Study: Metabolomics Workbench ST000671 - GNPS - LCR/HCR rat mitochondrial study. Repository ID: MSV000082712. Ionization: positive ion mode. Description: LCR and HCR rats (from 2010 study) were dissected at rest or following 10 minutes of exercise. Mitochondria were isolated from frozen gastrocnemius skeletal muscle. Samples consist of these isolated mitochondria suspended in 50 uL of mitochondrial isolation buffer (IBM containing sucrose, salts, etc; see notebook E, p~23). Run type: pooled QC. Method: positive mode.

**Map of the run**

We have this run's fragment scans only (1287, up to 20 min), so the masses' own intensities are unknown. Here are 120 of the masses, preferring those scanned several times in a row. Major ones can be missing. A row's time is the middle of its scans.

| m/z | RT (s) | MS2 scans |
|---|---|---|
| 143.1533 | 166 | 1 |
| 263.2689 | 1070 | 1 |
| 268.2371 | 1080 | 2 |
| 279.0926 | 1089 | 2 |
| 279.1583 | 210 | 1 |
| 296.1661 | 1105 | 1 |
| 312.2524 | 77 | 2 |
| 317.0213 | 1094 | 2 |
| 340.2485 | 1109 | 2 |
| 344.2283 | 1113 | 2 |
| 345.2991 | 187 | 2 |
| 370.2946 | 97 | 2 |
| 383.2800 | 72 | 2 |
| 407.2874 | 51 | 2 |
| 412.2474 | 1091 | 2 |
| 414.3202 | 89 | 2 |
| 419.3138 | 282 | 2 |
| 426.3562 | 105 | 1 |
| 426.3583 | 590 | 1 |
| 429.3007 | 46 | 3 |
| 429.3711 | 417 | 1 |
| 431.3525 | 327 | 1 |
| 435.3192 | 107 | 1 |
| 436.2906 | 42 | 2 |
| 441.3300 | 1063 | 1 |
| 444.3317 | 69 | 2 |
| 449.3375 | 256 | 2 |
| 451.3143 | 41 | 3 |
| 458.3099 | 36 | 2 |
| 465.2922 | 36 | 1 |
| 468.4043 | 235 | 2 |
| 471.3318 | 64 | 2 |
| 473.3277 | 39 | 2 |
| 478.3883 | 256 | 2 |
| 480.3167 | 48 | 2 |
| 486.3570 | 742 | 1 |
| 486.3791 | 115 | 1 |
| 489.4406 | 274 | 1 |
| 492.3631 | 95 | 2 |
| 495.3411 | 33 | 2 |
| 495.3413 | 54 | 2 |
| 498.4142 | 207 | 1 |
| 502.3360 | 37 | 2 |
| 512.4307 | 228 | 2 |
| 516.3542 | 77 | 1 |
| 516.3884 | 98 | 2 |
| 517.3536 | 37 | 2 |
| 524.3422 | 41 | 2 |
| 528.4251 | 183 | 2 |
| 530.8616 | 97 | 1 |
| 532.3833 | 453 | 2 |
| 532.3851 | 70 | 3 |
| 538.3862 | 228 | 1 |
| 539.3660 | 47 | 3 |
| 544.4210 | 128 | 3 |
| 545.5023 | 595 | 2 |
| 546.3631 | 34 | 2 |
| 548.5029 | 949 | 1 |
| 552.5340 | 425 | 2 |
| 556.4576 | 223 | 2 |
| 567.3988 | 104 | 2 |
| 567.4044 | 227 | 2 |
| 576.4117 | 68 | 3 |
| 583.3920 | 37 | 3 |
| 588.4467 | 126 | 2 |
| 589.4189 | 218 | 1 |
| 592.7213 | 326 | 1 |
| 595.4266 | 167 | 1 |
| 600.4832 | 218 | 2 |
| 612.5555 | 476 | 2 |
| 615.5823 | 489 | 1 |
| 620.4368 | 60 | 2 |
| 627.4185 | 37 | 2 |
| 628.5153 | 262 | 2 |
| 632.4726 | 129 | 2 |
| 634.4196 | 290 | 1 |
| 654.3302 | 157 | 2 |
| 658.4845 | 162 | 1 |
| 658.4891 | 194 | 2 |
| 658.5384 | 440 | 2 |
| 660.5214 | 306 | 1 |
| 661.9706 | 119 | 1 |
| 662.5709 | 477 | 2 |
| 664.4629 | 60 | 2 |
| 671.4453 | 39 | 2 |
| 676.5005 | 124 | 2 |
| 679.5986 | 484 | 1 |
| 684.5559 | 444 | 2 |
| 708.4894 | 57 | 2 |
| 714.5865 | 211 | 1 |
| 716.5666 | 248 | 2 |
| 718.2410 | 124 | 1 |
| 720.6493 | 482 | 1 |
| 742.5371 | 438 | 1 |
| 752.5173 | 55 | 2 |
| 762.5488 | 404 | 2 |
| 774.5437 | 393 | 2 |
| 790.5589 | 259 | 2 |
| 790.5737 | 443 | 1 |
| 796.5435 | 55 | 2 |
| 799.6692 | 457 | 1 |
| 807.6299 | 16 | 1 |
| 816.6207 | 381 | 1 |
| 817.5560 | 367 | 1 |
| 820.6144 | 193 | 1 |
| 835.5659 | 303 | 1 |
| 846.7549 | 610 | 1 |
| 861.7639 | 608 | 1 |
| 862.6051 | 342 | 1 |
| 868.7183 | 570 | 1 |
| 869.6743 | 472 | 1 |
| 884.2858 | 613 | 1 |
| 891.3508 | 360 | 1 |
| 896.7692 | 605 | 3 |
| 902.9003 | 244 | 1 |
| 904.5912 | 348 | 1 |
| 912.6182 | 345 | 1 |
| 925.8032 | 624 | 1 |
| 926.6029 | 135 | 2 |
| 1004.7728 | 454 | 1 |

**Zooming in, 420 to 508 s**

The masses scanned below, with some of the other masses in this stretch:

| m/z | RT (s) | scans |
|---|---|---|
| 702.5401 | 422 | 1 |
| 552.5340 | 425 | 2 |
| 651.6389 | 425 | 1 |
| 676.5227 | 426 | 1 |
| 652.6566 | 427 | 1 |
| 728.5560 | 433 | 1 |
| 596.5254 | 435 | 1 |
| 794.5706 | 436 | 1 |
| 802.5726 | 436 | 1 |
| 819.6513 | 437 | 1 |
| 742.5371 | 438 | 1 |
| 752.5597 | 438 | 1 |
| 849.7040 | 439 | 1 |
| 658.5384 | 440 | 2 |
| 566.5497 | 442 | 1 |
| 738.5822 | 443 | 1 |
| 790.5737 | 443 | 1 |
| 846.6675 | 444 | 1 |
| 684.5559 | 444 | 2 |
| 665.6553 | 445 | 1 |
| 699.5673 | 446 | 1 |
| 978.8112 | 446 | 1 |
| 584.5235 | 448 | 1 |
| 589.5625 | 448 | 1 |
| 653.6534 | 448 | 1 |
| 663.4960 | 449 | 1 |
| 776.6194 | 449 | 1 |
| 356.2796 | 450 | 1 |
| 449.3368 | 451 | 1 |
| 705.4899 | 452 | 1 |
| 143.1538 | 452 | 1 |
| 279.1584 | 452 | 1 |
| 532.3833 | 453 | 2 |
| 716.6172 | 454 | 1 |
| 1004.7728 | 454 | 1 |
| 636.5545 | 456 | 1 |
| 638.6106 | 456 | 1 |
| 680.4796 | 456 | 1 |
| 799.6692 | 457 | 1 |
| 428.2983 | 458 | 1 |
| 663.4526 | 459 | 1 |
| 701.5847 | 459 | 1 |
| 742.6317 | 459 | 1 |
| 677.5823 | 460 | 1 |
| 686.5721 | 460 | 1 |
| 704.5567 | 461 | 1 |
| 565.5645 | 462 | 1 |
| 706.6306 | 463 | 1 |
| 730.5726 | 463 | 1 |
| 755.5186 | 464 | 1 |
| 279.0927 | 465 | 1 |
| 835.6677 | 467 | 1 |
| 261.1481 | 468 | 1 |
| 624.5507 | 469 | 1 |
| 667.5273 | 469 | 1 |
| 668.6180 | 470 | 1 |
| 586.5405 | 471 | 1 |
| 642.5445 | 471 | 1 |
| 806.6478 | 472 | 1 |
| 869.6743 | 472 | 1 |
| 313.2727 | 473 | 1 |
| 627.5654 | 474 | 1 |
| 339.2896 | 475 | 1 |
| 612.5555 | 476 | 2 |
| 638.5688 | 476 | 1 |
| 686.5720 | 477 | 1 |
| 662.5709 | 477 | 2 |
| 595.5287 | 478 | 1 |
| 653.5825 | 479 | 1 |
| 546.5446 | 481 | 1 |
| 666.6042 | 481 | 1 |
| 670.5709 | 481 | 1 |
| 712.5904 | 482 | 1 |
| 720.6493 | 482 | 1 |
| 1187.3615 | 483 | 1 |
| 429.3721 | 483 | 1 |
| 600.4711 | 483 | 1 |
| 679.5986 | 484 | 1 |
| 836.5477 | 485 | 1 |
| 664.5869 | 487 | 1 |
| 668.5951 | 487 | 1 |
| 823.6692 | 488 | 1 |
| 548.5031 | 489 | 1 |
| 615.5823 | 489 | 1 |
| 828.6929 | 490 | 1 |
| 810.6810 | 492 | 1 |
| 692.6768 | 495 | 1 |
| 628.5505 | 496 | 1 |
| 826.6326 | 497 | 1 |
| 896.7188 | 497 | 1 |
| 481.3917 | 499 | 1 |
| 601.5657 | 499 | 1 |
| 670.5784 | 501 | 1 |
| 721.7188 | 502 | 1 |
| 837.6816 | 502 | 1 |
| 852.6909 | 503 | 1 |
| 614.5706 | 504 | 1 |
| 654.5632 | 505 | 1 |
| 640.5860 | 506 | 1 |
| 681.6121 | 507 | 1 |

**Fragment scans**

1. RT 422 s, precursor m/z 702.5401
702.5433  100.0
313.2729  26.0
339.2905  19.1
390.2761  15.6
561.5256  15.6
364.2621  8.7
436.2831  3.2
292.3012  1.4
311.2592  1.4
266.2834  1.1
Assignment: Likely formula C39H76NO7P ([M+H]+, ion C39H77NO7P+). Likely class: Glycerophospholipids.
Peak formulas, by exact mass: 702.5433 = precursor; 561.5256 = C37H69O3+; 436.2831 = C21H43NO6P+; 390.2761 = C20H41NO4P+; 339.2905 = C21H39O3+; 313.2729 = C19H37O3+; 311.2592 = C19H35O3+; 292.3012 = C20H38N+; 266.2834 = C18H36N+

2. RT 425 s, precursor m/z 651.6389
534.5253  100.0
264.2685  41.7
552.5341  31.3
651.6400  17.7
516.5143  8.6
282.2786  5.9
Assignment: [M+NH4]+ of Cer 41:2;O2, C41H79NO3.
Peak formulas, by exact mass: 651.6400 = precursor; 552.5341 = C35H70NO3+ (loss of C6H13N); 534.5253 = C35H68NO2+; 282.2786 = C18H36NO+; 264.2685 = C18H34N+

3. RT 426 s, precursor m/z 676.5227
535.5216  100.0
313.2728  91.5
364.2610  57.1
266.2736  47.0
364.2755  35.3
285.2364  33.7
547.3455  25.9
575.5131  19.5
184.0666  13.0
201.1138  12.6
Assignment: Likely formula C37H74NO7P ([M+H]+, ion C37H75NO7P+). Likely class: Glycerophospholipids. This scan alone may not settle the call.
Peak formulas, by exact mass: 364.2610 = C18H39NO4P+; 313.2728 = C19H37O3+; 201.1138 = C13H15NO+•

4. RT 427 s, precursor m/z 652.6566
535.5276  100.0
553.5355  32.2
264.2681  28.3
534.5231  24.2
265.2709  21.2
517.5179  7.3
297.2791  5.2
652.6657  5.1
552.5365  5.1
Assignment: Reads as inorganic or metal-containing ion.

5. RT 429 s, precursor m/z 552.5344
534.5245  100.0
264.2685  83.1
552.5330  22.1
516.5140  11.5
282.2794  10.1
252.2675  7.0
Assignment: Cer 18:1;O2/17:0, C35H69NO3, [M+H]+; ceramide by its class-specific fragments.
Peak formulas, by exact mass: 552.5330 = precursor; 534.5245 = C35H68NO2+ (loss of H2O); 516.5140 = C35H66NO+ (loss of 2 H2O); 282.2794 = C18H36NO+; 264.2685 = C18H34N+; 252.2675 = C17H34N+

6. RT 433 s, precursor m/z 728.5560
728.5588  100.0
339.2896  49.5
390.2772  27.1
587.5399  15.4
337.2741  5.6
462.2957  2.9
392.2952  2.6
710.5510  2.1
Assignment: Likely formula C41H78NO7P ([M+H]+, ion C41H79NO7P+). Likely class: Glycerophospholipids.
Peak formulas, by exact mass: 728.5588 = precursor; 710.5510 = C41H77NO6P+ (loss of H2O); 587.5399 = C39H71O3+; 462.2957 = C23H45NO6P+; 339.2896 = C21H39O3+; 337.2741 = C21H37O3+

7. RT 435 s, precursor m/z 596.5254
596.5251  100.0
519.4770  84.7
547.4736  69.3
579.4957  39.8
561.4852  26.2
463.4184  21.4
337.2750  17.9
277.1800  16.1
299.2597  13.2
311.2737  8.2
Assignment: The ion is C36H70NO5+. Likely class: Glycerolipids.
Peak formulas, by exact mass: 596.5251 = precursor; 579.4957 = C36H67O5+ (loss of NH3); 561.4852 = C36H65O4+ (loss of H2O + NH3); 547.4736 = C35H63O4+; 519.4770 = C34H63O3+ (loss of C2H7NO2); 463.4184 = C33H53N+•; 337.2750 = C21H37O3+; 311.2737 = C23H35+; 299.2597 = C18H35O3+; 277.1800 = C17H25O3+

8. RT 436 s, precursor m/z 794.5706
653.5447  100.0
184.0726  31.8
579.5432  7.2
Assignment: The ion is C45H81NO8P+. Likely class: Glycerophospholipids.
Peak formulas, by exact mass: 184.0726 = C5H15NO4P+

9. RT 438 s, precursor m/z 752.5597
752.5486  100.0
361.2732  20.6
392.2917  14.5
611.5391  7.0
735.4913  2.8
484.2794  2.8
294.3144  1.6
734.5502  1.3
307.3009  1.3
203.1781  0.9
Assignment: [M+H]+ of PE O-38:5, C43H78NO7P.
Peak formulas, by exact mass: 734.5502 = C43H77NO6P+ (loss of H2O); 611.5391 = C41H71O3+; 392.2917 = C20H43NO4P+; 361.2732 = C23H37O3+; 307.3009 = C21H39O+; 294.3144 = C20H40N+

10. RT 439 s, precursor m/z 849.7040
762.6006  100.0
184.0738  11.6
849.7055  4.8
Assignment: The ion is C47H98N2O8P+.
Peak formulas, by exact mass: 849.7055 = precursor; 762.6006 = C42H85NO8P+ (loss of C5H13N); 184.0738 = C5H15NO4P+

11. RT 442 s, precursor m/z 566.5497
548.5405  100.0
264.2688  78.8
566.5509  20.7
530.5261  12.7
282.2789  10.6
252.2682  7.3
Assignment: Level 3: Cer 18:1;O2/18:0 | C36H71NO3 | [M+H]+. Double-bond positions are not determined.
Peak formulas, by exact mass: 566.5509 = precursor; 548.5405 = C36H70NO2+ (loss of H2O); 282.2789 = C18H36NO+; 264.2688 = C18H34N+; 252.2682 = C17H34N+

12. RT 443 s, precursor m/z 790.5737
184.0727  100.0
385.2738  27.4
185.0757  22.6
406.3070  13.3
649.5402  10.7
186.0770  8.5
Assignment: [M+H]+ of PC O-38:7, C46H80NO7P (rule-based lipid annotation).
Peak formulas, by exact mass: 406.3070 = C21H45NO4P+; 184.0727 = C5H15NO4P+

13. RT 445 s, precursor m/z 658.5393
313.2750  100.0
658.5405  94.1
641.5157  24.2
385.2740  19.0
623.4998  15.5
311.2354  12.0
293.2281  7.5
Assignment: The fragments point to diacylglycerol: DG 16:0_22:6, C41H68O5, [M+NH4]+. Double-bond positions are not determined.
Peak formulas, by exact mass: 658.5405 = precursor; 641.5157 = C41H69O5+ (loss of NH3); 385.2740 = C25H37O3+; 313.2750 = C19H37O3+; 311.2354 = C22H31O+; 293.2281 = C22H29+

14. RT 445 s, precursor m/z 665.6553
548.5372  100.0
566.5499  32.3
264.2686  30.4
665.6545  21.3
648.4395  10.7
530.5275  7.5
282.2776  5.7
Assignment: Probably Cer 42:2;O2, C42H81NO3, as [M+NH4]+.
Peak formulas, by exact mass: 665.6545 = precursor; 566.5499 = C36H72NO3+ (loss of C6H13N); 548.5372 = C36H70NO2+; 264.2686 = C18H34N+

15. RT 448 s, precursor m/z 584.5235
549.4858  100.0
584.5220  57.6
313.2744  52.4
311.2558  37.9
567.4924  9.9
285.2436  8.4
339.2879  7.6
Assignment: [M+NH4]+ of DG 16:0_16:1, C35H66O5 (rule-based lipid annotation).
Peak formulas, by exact mass: 584.5220 = precursor; 549.4858 = C35H65O4+ (loss of H2O + NH3); 339.2879 = C21H39O3+; 313.2744 = C19H37O3+; 285.2436 = C17H33O3+

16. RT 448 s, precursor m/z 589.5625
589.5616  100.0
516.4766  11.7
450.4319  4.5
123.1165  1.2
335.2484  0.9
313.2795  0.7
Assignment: Tentative formulas, best first: C38H73N2O2+, score 0.18. Low-mass fragments fit 123.1165 C9H15+.

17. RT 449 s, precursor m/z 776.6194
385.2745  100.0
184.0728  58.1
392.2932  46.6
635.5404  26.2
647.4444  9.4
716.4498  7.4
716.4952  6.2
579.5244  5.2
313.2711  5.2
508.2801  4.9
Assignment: Fragments are those of a phosphatidylcholine. Mass fits PC 35:0, C43H86NO8P, as [M+H]+.
Peak formulas, by exact mass: 635.5404 = C36H76O6P+; 385.2745 = C25H37O3+; 184.0728 = C5H15NO4P+

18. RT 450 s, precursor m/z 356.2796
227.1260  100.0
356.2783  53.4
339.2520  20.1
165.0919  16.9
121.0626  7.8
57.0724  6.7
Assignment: The ion is C20H38NO4+. This scan alone may not settle the call.

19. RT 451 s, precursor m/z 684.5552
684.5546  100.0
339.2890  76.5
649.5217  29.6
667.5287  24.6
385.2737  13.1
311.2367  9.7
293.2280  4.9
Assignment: [M+NH4]+ of DG 18:1_22:6, C43H70O5 (rule-based lipid annotation).
Peak formulas, by exact mass: 684.5546 = precursor; 667.5287 = C43H71O5+ (loss of NH3); 649.5217 = C43H69O4+ (loss of H2O + NH3); 385.2737 = C25H37O3+; 339.2890 = C21H39O3+; 311.2367 = C22H31O+; 293.2280 = C22H29+

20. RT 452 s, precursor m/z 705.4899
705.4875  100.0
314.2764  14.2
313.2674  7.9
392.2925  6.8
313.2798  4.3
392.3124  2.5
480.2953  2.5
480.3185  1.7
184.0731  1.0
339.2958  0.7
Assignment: Best ion formula, uncertain: C43H70KO5+. Another ion of the same compound would help confirm this.

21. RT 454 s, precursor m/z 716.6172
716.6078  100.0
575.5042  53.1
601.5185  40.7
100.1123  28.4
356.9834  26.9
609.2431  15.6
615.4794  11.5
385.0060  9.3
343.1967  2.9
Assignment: Best ion formula, uncertain: C45H82NO5+.
Peak formulas, by exact mass: 601.5185 = C39H69O4+; 575.5042 = C37H67O4+; 100.1123 = C6H14N+

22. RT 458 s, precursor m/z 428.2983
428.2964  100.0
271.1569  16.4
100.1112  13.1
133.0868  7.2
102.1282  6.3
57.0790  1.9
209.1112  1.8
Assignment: Low-mass fragments fit 133.0868 C6H13O3+, 102.1282 C6H16N+, 100.1112 C6H14N+. Commonly read as 133.0868 (polyethylene glycol unit), though other structures fit.

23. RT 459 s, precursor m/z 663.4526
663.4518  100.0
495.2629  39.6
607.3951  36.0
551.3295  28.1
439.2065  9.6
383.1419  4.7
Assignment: Level 2: Tris(2,4-di-tert-butylphenyl)phosphate | C42H63O4P | [M+H]+ | CC(C)(C)c1ccc(OP(=O)(Oc2ccc(C(C)(C)C)cc2C(C)(C)C)Oc2ccc(C(C)(C)C)cc2C(C)(C)C)c(C(C)(C)C)c1. Compound class: Organic phosphoric acids and derivatives.
Peak formulas, by exact mass: 663.4518 = precursor; 607.3951 = C38H56O4P+ (loss of C4H8); 551.3295 = C34H48O4P+; 383.1419 = C22H24O4P+

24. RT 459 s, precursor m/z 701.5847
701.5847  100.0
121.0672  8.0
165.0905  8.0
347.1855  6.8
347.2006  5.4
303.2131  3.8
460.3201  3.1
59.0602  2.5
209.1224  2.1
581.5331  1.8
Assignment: Best ion formula, uncertain: C43H77N2O5+. Another ion of the same compound would help confirm this.
Peak formulas, by exact mass: 701.5847 = precursor; 581.5331 = C40H69O2+; 460.3201 = C28H44O5+•; 347.2006 = C24H27O2+; 347.1855 = C20H27O5+; 165.0905 = C10H13O2+; 59.0602 = C2H7N2+

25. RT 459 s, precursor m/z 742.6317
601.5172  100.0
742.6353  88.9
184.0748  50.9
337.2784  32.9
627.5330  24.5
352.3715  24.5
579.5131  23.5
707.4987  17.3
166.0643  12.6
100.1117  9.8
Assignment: Tentative formulas, best first: C47H84NO5+, score 0.38. Low-mass fragments fit 100.1117 C6H14N+.

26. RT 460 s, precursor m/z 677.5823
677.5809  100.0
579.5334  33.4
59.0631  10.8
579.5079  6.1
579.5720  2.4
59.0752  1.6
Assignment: Best ion formula, uncertain: C41H77N2O5+. Another ion of the same compound would help confirm this.
Peak formulas, by exact mass: 677.5809 = precursor; 579.5720 = C38H75O3+ (loss of C3H2N2O2); 579.5334 = C37H71O4+ (loss of C4H6N2O); 579.5079 = C35H67N2O4+ (loss of C6H10O)

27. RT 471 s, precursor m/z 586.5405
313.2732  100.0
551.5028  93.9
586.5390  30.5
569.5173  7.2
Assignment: [M+NH4]+ of DG 16:0_16:0, C35H68O5 (rule-based lipid annotation).
Peak formulas, by exact mass: 586.5390 = precursor; 569.5173 = C35H69O5+ (loss of NH3); 551.5028 = C35H67O4+ (loss of H2O + NH3); 313.2732 = C19H37O3+

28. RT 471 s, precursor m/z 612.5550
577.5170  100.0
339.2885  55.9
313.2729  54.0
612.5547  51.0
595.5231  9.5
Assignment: Level 3: DG 16:0_18:1 | C37H70O5 | [M+NH4]+.
Peak formulas, by exact mass: 612.5547 = precursor; 577.5170 = C37H69O4+ (loss of H2O + NH3); 339.2885 = C21H39O3+; 313.2729 = C19H37O3+

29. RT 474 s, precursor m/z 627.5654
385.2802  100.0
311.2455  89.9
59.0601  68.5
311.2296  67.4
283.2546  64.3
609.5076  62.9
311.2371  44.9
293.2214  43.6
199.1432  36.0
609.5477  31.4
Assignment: Best ion formula, uncertain: C37H75N2O5+. Another ion of the same compound would help confirm this.

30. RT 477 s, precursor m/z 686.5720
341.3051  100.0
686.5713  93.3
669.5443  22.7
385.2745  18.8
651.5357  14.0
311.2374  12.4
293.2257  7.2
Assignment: diacylglycerol; DG 18:0_22:6; C43H72O5; [M+NH4]+.
Peak formulas, by exact mass: 686.5713 = precursor; 669.5443 = C43H73O5+ (loss of NH3); 651.5357 = C43H71O4+ (loss of H2O + NH3); 385.2745 = C25H37O3+; 341.3051 = C21H41O3+; 311.2374 = C22H31O+; 293.2257 = C22H29+

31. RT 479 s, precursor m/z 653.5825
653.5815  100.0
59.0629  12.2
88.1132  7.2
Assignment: The ion is C39H77N2O5+. Another ion of the same compound would help confirm this.

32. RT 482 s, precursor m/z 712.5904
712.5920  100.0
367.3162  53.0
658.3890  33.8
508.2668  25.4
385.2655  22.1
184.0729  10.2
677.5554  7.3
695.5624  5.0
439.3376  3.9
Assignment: Best ion formula, uncertain: C45H78NO5+. This scan alone may not settle the call.

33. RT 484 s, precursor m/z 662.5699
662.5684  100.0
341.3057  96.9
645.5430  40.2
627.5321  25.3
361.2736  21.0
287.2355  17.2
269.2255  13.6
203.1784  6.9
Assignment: Lipid: DG 18:0_20:4 (C41H72O5, [M+NH4]+).
Peak formulas, by exact mass: 662.5684 = precursor; 645.5430 = C41H73O5+ (loss of NH3); 627.5321 = C41H71O4+ (loss of H2O + NH3); 361.2736 = C23H37O3+; 341.3057 = C21H41O3+; 287.2355 = C20H31O+; 269.2255 = C20H29+; 203.1784 = C15H23+

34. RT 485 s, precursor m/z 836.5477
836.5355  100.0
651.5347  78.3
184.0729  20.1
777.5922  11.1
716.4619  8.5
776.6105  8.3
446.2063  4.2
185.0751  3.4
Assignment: Level 3: PS 40:6 | C46H78NO10P | [M+H]+.

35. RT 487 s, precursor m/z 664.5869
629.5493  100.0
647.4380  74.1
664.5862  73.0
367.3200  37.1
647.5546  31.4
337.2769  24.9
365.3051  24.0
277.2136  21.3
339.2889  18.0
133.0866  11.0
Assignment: The ion is C41H78NO5+. Likely class: Glycerolipids.
Peak formulas, by exact mass: 664.5862 = precursor; 629.5493 = C41H73O4+ (loss of H2O + NH3); 367.3200 = C23H43O3+; 365.3051 = C23H41O3+; 339.2889 = C21H39O3+; 337.2769 = C24H35N+•

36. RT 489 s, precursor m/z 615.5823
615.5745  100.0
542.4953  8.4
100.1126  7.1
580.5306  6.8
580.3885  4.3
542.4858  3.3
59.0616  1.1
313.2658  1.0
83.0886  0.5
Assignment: Tentative formulas, best first: C40H75N2O2+, score 0.54. The first would be C40H74N2O2 as [M+H]+. If C40H75N2O2+: peaks explained: 542.4953 C36H64NO2+, 313.2658 C21H33N2+, 100.1126 C6H14N+.

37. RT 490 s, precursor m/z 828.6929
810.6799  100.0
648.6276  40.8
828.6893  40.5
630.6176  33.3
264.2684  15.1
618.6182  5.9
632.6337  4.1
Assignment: Likely formula C48H93NO9 ([M+H]+, ion C48H94NO9+). Likely class: Sphingolipids.
Peak formulas, by exact mass: 828.6893 = precursor; 810.6799 = C48H92NO8+ (loss of H2O); 648.6276 = C42H82NO3+; 632.6337 = C42H82NO2+; 630.6176 = C42H80NO2+; 618.6182 = C41H80NO2+; 264.2684 = C18H34N+

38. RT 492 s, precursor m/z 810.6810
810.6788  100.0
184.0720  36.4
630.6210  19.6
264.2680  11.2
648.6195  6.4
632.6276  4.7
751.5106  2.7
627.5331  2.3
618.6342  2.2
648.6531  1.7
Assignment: Comes out with scan 37, and together they fit one molecule, C48H93NO9, as [M+H]+ there and [M+H-H2O]+ here. Without that clue: Level 3: HexCer 18:1;O2/24:1 | C48H91NO8 | [M+H]+.
Peak formulas, by exact mass: 810.6788 = precursor; 648.6195 = C46H80O+•; 630.6210 = C42H80NO2+; 264.2680 = C18H34N+

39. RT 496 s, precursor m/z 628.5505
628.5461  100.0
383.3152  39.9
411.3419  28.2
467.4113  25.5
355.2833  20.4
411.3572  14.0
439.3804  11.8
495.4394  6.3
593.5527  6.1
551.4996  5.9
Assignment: Level 3: TG 34:0 | C37H70O6 | [M+NH4]+.
Peak formulas, by exact mass: 628.5461 = precursor; 495.4394 = C31H59O4+; 467.4113 = C29H55O4+; 439.3804 = C27H51O4+; 383.3152 = C23H43O4+; 355.2833 = C21H39O4+

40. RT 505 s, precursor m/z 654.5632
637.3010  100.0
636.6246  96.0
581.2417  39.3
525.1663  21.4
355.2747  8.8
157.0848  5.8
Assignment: Best ion formula, uncertain: C39H76NO6+. This scan alone may not settle the call.

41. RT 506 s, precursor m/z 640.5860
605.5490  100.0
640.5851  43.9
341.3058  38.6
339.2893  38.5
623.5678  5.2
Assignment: diacylglycerol; DG 18:0_18:1; C39H74O5; [M+NH4]+.
Peak formulas, by exact mass: 640.5851 = precursor; 605.5490 = C39H73O4+ (loss of H2O + NH3); 341.3058 = C21H41O3+; 339.2893 = C21H39O3+

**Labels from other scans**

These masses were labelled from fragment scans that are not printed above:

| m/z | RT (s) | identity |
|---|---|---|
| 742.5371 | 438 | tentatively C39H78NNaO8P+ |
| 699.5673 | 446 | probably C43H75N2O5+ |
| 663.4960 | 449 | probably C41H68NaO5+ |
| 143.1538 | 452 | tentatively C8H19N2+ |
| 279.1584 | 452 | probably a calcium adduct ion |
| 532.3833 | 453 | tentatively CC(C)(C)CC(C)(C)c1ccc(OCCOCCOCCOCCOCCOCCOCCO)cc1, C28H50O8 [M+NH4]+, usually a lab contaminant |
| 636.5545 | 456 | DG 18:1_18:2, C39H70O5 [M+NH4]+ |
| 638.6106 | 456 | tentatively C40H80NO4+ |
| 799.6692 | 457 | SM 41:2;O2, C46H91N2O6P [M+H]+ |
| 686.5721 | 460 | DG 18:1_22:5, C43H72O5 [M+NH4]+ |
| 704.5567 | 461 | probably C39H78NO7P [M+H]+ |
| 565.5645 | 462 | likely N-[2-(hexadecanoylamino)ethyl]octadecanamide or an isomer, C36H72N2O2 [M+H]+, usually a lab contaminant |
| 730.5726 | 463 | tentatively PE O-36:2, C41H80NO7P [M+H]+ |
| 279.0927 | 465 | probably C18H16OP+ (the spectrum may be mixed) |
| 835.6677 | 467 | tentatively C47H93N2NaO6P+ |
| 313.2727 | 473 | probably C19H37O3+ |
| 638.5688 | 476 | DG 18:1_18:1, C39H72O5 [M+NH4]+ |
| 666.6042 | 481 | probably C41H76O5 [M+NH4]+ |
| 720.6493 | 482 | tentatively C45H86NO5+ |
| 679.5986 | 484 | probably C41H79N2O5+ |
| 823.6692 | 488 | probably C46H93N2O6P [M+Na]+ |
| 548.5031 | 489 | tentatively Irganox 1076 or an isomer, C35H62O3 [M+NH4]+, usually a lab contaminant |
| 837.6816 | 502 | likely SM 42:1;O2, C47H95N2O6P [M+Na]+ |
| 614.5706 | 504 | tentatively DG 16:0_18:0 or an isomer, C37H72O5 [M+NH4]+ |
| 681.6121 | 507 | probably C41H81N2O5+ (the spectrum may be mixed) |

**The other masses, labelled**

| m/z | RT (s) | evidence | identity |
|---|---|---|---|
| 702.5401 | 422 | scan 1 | probably C39H76NO7P [M+H]+ |
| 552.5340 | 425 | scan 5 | Cer 18:1;O2/17:0, C35H69NO3 [M+H]+ |
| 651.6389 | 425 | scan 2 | Cer 41:2;O2, C41H79NO3 [M+NH4]+ |
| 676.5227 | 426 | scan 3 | probably C37H74NO7P [M+H]+ |
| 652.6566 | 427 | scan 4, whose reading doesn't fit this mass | no label |
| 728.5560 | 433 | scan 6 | probably C41H78NO7P [M+H]+ |
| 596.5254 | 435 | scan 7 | C36H70NO5+ |
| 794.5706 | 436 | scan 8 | C45H81NO8P+ |
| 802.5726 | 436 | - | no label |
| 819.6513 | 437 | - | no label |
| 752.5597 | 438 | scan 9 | PE O-38:5, C43H78NO7P [M+H]+ |
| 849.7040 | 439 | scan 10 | C47H98N2O8P+ |
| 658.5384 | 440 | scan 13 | DG 16:0_22:6, C41H68O5 [M+NH4]+ |
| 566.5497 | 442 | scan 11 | Cer 18:1;O2/18:0, C36H71NO3 [M+H]+ |
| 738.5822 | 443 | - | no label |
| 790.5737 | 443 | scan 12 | PC O-38:7, C46H80NO7P [M+H]+ |
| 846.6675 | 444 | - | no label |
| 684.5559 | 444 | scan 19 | DG 18:1_22:6, C43H70O5 [M+NH4]+ |
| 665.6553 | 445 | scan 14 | likely Cer 42:2;O2, C42H81NO3 [M+NH4]+ |
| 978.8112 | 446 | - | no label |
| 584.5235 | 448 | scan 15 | DG 16:0_16:1, C35H66O5 [M+NH4]+ |
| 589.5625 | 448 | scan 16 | no label |
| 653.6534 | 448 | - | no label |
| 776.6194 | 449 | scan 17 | PC 35:0, C43H86NO8P [M+H]+ |
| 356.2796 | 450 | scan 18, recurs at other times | probably C20H38NO4+ (perhaps background, or a peak's tail) |
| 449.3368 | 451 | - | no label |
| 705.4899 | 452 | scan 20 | tentatively C43H70KO5+ |
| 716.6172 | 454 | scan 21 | tentatively C45H82NO5+ |
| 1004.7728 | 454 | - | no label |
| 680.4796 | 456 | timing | probably [M+NH4]+ of the molecule that gives 663.4526 (putatively Tris(2,4-di-tert-butylphenyl)phosphate), usually a lab contaminant |
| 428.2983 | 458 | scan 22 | no label |
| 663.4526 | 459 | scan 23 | putatively Tris(2,4-di-tert-butylphenyl)phosphate, C42H63O4P [M+H]+, usually a lab contaminant |
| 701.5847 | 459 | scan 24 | tentatively C43H77N2O5+ |
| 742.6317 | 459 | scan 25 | no label |
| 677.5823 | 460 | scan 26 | tentatively C41H77N2O5+ |
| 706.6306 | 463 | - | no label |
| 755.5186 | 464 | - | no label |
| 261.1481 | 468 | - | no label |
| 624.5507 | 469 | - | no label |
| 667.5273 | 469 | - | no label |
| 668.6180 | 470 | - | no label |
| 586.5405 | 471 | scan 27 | DG 16:0_16:0, C35H68O5 [M+NH4]+ |
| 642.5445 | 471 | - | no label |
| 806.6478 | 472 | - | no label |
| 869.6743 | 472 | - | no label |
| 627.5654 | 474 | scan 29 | tentatively C37H75N2O5+ |
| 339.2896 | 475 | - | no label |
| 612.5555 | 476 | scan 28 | DG 16:0_18:1, C37H70O5 [M+NH4]+ |
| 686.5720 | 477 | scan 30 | DG 18:0_22:6, C43H72O5 [M+NH4]+ |
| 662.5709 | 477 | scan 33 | DG 18:0_20:4, C41H72O5 [M+NH4]+ |
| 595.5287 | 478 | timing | probably [M+H]+ of the molecule that gives 612.5555 (DG 16:0_18:1) |
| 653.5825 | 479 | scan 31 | probably C39H77N2O5+ |
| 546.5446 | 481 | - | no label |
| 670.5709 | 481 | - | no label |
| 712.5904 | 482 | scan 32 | tentatively C45H78NO5+ |
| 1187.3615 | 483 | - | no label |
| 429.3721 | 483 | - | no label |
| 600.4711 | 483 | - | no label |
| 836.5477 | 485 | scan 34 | PS 40:6, C46H78NO10P [M+H]+ |
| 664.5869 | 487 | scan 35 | C41H78NO5+ |
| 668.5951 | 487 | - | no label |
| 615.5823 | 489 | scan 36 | no label |
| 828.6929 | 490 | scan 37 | probably C48H93NO9 [M+H]+ |
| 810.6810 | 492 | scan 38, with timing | HexCer 18:1;O2/24:1, C48H91NO8 [M+H]+, though it may just be [M+H-H2O]+ of the molecule that gives 828.6929 (C48H93NO9) |
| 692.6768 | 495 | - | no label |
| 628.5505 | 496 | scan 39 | TG 34:0, C37H70O6 [M+NH4]+ |
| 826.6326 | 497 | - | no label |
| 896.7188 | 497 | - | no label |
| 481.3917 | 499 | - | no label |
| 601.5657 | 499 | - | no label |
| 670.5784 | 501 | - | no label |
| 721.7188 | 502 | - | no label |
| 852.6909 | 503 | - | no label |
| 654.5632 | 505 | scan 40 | tentatively C39H76NO6+ |
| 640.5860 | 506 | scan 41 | DG 18:0_18:1, C39H74O5 [M+NH4]+ |

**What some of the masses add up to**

- At 459 s, 2 masses probably come from one molecule, putatively Tris(2,4-di-tert-butylphenyl)phosphate (C42H63O4P), usually a lab contaminant: 663.4526 [M+H]+ and 680.4796 [M+NH4]+.
- At 476 s, 2 masses probably come from one molecule, DG 16:0_18:1 (C37H70O5): 612.5555 [M+NH4]+ and 595.5287 [M+H]+.